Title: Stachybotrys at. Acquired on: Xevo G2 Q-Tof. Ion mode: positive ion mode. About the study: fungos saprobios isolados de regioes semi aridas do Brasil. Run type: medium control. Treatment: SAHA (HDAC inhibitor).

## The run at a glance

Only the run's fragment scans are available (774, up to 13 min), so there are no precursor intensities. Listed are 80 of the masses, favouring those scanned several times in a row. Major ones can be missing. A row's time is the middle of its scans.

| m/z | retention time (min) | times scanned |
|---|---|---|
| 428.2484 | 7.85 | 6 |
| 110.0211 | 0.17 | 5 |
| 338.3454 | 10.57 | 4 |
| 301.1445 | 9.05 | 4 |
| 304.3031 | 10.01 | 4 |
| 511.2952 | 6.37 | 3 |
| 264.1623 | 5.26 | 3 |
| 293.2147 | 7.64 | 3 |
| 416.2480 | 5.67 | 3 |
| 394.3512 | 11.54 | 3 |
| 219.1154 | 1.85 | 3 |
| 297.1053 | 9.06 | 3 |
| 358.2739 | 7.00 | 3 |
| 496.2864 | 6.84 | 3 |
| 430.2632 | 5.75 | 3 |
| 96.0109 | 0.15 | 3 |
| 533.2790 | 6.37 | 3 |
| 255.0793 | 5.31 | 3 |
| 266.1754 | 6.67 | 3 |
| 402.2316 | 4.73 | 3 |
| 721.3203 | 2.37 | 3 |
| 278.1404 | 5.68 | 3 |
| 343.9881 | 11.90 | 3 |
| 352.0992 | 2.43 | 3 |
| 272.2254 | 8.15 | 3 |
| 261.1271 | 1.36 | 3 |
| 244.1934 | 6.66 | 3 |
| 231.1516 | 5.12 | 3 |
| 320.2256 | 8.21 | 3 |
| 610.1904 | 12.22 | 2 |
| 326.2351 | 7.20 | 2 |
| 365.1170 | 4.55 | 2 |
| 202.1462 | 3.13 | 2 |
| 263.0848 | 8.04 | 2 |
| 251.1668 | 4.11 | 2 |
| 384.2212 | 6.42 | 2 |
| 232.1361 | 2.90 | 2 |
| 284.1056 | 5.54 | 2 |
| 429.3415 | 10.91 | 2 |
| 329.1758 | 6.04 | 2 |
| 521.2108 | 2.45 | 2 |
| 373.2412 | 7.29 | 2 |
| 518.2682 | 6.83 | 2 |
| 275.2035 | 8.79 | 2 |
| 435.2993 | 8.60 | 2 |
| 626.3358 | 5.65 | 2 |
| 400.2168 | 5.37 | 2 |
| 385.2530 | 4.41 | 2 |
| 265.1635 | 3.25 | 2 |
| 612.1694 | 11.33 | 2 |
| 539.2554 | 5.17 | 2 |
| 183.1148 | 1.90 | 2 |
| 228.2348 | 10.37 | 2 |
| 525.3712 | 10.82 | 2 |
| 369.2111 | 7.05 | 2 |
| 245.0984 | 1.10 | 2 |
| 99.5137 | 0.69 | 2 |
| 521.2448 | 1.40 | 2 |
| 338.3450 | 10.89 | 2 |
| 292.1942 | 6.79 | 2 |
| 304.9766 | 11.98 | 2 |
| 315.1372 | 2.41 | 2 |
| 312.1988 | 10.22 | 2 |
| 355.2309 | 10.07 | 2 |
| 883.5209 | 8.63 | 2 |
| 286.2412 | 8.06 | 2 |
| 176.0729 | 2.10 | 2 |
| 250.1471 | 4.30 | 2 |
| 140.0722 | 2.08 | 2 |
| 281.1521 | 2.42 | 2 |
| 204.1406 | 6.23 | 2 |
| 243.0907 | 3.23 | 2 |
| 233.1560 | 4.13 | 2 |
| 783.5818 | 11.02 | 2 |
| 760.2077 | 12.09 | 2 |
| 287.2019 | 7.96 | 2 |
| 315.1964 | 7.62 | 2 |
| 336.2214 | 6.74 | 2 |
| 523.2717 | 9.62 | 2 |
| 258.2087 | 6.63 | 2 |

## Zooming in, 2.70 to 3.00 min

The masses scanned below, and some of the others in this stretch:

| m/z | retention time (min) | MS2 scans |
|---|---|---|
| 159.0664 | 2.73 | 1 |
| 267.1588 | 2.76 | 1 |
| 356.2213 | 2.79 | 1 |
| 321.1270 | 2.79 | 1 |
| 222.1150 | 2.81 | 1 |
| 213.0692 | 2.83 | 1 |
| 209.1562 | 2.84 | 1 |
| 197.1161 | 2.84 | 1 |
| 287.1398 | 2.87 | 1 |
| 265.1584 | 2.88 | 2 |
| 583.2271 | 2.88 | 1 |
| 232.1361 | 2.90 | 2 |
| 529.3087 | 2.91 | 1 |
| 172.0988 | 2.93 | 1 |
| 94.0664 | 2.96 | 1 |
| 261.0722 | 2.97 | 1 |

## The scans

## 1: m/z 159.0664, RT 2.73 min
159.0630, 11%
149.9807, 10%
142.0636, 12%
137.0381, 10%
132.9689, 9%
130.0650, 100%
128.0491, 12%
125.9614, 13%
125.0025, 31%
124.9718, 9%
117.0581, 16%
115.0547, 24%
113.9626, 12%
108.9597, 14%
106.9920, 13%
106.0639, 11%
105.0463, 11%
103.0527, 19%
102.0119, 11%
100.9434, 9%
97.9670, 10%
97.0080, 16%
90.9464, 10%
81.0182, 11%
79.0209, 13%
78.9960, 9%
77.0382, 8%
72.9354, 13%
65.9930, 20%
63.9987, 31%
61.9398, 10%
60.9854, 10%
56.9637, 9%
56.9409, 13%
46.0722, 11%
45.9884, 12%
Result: Best ion formula, uncertain: C7H11O4+. This spectrum alone may not be enough to confirm it. Much of the strong signal is not assigned to this ion.

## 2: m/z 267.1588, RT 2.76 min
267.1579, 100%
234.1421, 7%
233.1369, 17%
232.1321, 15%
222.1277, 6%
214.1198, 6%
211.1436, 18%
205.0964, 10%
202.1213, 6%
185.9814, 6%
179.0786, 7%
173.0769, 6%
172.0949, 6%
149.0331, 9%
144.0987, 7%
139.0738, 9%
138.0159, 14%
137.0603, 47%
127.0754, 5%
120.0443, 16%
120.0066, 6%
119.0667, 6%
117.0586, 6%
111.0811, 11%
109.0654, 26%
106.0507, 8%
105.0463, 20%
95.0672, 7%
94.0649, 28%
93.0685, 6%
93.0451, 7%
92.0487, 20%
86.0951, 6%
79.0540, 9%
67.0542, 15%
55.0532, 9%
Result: By mass alone: 137.0603 C8H9O2+, 111.0811 C7H11O+, 109.0654 C7H9O+, 94.0649 C6H8N+, 92.0487 C6H6N+, 79.0540 C6H7+, 67.0542 C5H7+, 55.0532 C4H7+. Formula: undetermined. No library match.

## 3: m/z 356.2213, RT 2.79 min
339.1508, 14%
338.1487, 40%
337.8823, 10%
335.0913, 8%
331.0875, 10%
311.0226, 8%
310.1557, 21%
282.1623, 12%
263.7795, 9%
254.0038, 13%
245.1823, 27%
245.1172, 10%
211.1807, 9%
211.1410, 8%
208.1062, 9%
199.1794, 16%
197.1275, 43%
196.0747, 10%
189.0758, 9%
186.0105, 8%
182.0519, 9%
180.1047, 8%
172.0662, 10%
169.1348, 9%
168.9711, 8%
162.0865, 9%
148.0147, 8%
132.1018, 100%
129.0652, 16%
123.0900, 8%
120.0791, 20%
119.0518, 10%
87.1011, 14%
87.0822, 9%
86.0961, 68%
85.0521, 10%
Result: Best ion formula, uncertain: C17H30N3O5+.
Fragment ions:
  m/z 86.0961 C5H12N+
  m/z 129.0652 C5H9N2O2+
  m/z 132.1018 C6H14NO2+
  m/z 162.0865 C5H12N3O3+
  m/z 189.0758 C8H13O5+
  m/z 197.1275 C10H17N2O2+
  m/z 199.1794 C11H23N2O+
  m/z 208.1062 C10H14N3O2+
  m/z 211.1807 C12H23N2O+
  m/z 245.1172 C15H17O3+

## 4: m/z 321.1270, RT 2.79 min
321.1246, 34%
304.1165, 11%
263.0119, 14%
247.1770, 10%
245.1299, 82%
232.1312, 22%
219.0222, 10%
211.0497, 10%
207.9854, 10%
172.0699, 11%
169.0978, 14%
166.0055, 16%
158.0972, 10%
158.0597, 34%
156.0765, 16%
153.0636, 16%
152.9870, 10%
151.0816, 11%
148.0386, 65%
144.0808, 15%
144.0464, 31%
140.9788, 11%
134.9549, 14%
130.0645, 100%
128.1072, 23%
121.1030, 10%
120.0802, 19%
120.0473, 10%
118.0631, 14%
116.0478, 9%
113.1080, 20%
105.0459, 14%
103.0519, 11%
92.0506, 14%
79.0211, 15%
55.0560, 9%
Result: The ion is C19H17N2O3+. A better scan would help confirm this.

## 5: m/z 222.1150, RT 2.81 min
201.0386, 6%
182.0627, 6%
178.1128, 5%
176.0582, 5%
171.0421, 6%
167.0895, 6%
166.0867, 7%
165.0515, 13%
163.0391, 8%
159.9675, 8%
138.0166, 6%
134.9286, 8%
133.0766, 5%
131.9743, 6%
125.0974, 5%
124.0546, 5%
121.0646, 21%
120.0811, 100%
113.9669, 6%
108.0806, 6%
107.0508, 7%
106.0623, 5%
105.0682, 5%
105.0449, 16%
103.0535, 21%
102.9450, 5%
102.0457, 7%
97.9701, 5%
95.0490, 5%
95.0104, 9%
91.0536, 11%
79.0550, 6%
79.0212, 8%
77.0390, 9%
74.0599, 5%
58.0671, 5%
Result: Likely formula C12H15NO3 ([M+H]+, ion C12H16NO3+).
Fragment ions:
  m/z 74.0599 C3H8NO+
  m/z 77.0390 C6H5+
  m/z 79.0550 C6H7+
  m/z 91.0536 C7H7+
  m/z 95.0490 C6H7O+
  m/z 103.0535 C8H7+
  m/z 108.0806 C7H10N+
  m/z 120.0811 C8H10N+
  m/z 121.0646 C8H9O+
  m/z 163.0391 C9H7O3+ loss of C3H9N
  m/z 166.0867 C9H12NO2+ loss of C3H4O

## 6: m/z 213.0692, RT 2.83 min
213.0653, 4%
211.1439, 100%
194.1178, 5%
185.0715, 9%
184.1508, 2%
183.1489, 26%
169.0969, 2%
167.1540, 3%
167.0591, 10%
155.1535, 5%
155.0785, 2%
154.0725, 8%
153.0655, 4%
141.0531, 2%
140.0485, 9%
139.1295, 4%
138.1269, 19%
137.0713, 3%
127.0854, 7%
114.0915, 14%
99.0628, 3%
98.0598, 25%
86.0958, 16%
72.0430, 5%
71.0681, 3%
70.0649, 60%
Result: By mass alone: 114.0915 C6H12NO+, 86.0958 C5H12N+, 70.0649 C4H8N+. Possible markers: 86.0958 (leucine or isoleucine immonium), 70.0649 (proline immonium). Formula: undetermined. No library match.

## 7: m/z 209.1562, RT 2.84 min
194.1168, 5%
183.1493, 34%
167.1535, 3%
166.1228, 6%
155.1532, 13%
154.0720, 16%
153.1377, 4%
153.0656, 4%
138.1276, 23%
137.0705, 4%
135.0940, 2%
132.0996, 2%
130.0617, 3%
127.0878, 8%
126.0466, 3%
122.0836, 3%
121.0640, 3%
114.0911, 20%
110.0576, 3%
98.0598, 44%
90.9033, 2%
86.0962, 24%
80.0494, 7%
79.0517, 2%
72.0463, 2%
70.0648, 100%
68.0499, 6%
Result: Formula: undetermined. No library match.

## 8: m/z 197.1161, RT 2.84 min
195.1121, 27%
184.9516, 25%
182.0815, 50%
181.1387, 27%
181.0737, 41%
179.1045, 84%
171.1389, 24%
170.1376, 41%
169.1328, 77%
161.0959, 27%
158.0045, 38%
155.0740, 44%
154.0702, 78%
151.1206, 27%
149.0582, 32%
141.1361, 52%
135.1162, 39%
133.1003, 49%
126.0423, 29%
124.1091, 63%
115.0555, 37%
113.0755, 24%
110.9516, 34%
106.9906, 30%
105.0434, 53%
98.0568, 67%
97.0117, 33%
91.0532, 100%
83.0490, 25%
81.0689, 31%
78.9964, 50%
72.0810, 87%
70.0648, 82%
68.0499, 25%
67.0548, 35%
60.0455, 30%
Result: Neutral losses: H2O to 179.1045. By mass alone: 135.1162 C10H15+, 133.1003 C10H13+, 72.0810 C4H10N+, 67.0548 C5H7+. Formula: undetermined. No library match.

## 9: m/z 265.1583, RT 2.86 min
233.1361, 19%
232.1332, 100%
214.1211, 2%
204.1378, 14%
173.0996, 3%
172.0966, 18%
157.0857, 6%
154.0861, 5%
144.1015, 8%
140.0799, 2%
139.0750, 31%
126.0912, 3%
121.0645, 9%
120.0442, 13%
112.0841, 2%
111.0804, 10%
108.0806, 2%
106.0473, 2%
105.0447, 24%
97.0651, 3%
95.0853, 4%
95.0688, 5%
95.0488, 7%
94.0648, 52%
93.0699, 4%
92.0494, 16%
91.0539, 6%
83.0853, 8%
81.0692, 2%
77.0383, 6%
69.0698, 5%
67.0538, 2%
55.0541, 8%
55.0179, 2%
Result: Tentatively Vorinostat, O=C(CCCCCCC(=O)Nc1ccccc1)NO (C14H20N2O3, [M+H]+).
Fragment ions:
  m/z 55.0541 C4H7+
  m/z 69.0698 C5H9+
  m/z 77.0383 C6H5+
  m/z 83.0853 C6H11+
  m/z 91.0539 C7H7+
  m/z 92.0494 C6H6N+
  m/z 93.0699 C7H9+
  m/z 94.0648 C6H8N+
  m/z 95.0488 C6H7O+
  m/z 105.0447 C6H5N2+
  m/z 111.0804 C7H11O+
  m/z 120.0442 C7H6NO+
  m/z 121.0645 C8H9O+
  m/z 139.0750 C8H11O2+
  m/z 144.1015 C7H14NO2+
  m/z 154.0861 C8H12NO2+
  m/z 157.0857 C8H13O3+
  m/z 172.0966 C8H14NO3+ loss of C6H7N
  m/z 204.1378 C13H18NO+ loss of CH3NO2
Candidates for C14H20N2O3 [M+H]+, with the chance of each:
  Vorinostat, O=C(CCCCCCC(=O)Nc1ccccc1)NO, p=50%
  something else, p=50%

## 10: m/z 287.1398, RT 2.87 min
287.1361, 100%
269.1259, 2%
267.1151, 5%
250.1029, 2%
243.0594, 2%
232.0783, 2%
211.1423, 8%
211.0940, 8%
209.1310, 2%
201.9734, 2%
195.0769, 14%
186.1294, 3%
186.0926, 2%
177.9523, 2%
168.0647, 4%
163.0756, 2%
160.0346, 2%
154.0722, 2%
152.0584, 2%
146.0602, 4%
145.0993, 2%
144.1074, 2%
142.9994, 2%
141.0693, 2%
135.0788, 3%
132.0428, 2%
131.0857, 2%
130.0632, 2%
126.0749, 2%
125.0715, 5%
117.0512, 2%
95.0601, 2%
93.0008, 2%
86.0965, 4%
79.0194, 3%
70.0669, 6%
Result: The ion is C14H20N2NaO3+. Another ion of the same compound would help confirm this.

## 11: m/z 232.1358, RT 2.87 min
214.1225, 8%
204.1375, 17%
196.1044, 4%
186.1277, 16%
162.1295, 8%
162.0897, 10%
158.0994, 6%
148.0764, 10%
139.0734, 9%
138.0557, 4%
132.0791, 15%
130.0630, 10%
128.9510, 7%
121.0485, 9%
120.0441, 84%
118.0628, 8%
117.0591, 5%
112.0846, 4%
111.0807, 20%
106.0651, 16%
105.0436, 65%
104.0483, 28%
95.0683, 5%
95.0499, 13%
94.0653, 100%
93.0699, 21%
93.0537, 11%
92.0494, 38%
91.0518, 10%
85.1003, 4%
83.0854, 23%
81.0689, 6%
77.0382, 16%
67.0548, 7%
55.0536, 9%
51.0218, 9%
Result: The ion is C14H18NO2+.
Fragment ions:
  m/z 51.0218 C4H3+
  m/z 55.0536 C4H7+
  m/z 67.0548 C5H7+
  m/z 77.0382 C6H5+
  m/z 81.0689 C6H9+
  m/z 83.0854 C6H11+
  m/z 92.0494 C6H6N+
  m/z 93.0699 C7H9+
  m/z 94.0653 C6H8N+
  m/z 95.0499 C6H7O+
  m/z 104.0483 C7H6N+
  m/z 106.0651 C7H8N+
  m/z 111.0807 C7H11O+
  m/z 120.0441 C7H6NO+
  m/z 138.0557 C7H8NO2+ loss of C7H10
  m/z 148.0764 C9H10NO+ loss of C5H8O
  m/z 186.1277 C13H16N+ loss of CH2O2
  m/z 204.1375 C13H18NO+ loss of CO
  m/z 214.1225 C14H16NO+ loss of H2O

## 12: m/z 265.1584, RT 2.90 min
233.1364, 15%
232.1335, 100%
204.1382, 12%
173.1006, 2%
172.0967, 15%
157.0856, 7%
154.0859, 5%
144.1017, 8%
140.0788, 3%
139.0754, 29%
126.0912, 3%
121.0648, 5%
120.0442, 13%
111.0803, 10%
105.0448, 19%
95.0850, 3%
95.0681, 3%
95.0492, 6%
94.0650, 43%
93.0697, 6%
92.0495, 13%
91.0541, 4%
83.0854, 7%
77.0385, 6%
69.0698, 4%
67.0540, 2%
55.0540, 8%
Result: Tentatively Vorinostat, O=C(CCCCCCC(=O)Nc1ccccc1)NO (C14H20N2O3, [M+H]+).
Fragment ions:
  m/z 55.0540 C4H7+
  m/z 77.0385 C6H5+
  m/z 83.0854 C6H11+
  m/z 91.0541 C7H7+
  m/z 92.0495 C6H6N+
  m/z 93.0697 C7H9+
  m/z 94.0650 C6H8N+
  m/z 95.0492 C6H7O+
  m/z 105.0448 C6H5N2+
  m/z 111.0803 C7H11O+
  m/z 120.0442 C7H6NO+
  m/z 121.0648 C8H9O+
  m/z 139.0754 C8H11O2+
  m/z 144.1017 C7H14NO2+
  m/z 154.0859 C8H12NO2+
  m/z 157.0856 C8H13O3+
  m/z 172.0967 C8H14NO3+ loss of C6H7N
  m/z 204.1382 C13H18NO+ loss of CH3NO2
Candidates for C14H20N2O3 [M+H]+, with the chance of each:
  Vorinostat, O=C(CCCCCCC(=O)Nc1ccccc1)NO, p=50%
  something else, p=50%

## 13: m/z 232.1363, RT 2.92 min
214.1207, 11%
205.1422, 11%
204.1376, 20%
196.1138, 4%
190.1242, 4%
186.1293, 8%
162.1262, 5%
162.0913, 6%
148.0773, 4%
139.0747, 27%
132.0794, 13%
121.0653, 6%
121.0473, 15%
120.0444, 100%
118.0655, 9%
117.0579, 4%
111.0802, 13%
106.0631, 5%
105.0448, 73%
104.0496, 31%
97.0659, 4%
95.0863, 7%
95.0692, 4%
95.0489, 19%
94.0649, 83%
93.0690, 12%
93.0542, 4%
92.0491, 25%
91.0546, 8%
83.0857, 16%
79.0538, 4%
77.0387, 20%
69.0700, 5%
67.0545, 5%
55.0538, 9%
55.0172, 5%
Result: The ion is C14H18NO2+.
Fragment ions:
  m/z 55.0172 C3H3O+
  m/z 55.0538 C4H7+
  m/z 67.0545 C5H7+
  m/z 69.0700 C5H9+
  m/z 77.0387 C6H5+
  m/z 83.0857 C6H11+
  m/z 91.0546 C7H7+
  m/z 92.0491 C6H6N+
  m/z 93.0690 C7H9+
  m/z 94.0649 C6H8N+
  m/z 95.0489 C6H7O+
  m/z 95.0863 C7H11+
  m/z 104.0496 C7H6N+
  m/z 111.0802 C7H11O+
  m/z 118.0655 C8H8N+
  m/z 120.0444 C7H6NO+
  m/z 121.0653 C8H9O+
  m/z 132.0794 C9H10N+
  m/z 139.0747 C8H11O2+ loss of C6H7N
  m/z 162.0913 C10H12NO+ loss of C4H6O
  m/z 204.1376 C13H18NO+ loss of CO
  m/z 214.1207 C14H16NO+ loss of H2O

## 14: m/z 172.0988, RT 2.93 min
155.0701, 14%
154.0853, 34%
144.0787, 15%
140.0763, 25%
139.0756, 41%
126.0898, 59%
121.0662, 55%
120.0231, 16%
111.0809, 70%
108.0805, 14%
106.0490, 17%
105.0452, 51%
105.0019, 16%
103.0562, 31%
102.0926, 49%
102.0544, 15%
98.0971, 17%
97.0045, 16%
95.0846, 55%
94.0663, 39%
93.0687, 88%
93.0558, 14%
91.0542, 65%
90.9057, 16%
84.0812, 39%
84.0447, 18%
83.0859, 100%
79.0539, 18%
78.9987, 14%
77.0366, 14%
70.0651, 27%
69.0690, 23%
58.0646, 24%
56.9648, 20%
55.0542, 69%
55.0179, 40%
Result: The ion is C8H14NO3+.
Fragment ions:
  m/z 55.0179 C3H3O+
  m/z 55.0542 C4H7+
  m/z 58.0646 C3H8N+
  m/z 69.0690 C5H9+
  m/z 70.0651 C4H8N+
  m/z 79.0539 C6H7+ loss of C2H7NO3
  m/z 83.0859 C6H11+ loss of C2H3NO3
  m/z 84.0447 C4H6NO+ loss of C4H8O2
  m/z 84.0812 C5H10N+ loss of C3H4O3
  m/z 91.0542 C7H7+
  m/z 93.0687 C7H9+ loss of CH5NO3
  m/z 95.0846 C7H11+ loss of CH3NO3
  m/z 98.0971 C6H12N+ loss of C2H2O3
  m/z 102.0544 C4H8NO2+ loss of C4H6O
  m/z 108.0805 C7H10N+ loss of CH2O2 + H2O
  m/z 111.0809 C7H11O+ loss of CH3NO2
  m/z 154.0853 C8H12NO2+ loss of H2O
  m/z 155.0701 C8H11O3+ loss of NH3

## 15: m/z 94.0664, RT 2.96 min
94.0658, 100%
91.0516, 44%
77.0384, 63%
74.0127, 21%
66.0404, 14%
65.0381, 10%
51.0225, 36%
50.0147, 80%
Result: The ion is C6H8N+. Possibly formed in the source.
Fragment ions:
  m/z 50.0147 C4H2+•
  m/z 51.0225 C4H3+ loss of C2H5N
  m/z 65.0381 C5H5+ loss of CH3N
  m/z 77.0384 C6H5+ loss of NH3
  m/z 94.0658 C6H8N+ precursor

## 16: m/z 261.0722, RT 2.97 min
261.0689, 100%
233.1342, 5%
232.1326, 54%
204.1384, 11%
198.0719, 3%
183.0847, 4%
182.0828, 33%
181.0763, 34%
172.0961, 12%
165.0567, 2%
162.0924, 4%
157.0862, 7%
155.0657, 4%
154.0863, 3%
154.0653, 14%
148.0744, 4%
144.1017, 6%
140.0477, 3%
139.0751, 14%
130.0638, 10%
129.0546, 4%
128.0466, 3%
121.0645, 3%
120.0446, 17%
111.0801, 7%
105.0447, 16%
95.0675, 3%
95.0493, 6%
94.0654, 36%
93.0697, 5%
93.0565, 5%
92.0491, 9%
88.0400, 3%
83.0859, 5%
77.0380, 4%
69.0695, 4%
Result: By mass alone: 157.0862 C8H13O3+, 95.0493 C6H7O+, 93.0697 C7H9+, 88.0400 C3H6NO2+, 83.0859 C6H11+, 77.0380 C6H5+, 69.0695 C5H9+. Formula: undetermined. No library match.

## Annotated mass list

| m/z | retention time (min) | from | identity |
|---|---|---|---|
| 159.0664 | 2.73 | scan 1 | tentatively C7H11O4+ (the spectrum may be mixed) |
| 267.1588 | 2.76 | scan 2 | unassigned |
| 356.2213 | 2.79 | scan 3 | tentatively C17H30N3O5+ |
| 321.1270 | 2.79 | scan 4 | probably C19H17N2O3+ |
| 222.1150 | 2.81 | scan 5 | probably C12H15NO3 [M+H]+ |
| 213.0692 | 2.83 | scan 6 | unassigned |
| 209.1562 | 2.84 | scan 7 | unassigned |
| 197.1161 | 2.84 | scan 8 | unassigned |
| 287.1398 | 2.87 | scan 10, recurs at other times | probably C14H20N2NaO3+ (perhaps background, or a peak's tail) |
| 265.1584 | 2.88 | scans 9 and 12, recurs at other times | tentatively Vorinostat, C14H20N2O3 [M+H]+ (perhaps background, or a peak's tail) |
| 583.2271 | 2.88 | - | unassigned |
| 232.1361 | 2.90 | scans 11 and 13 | C14H18NO2+ |
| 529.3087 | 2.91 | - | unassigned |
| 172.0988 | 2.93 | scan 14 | C8H14NO3+ |
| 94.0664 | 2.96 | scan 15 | C6H8N+ |
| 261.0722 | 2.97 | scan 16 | unassigned |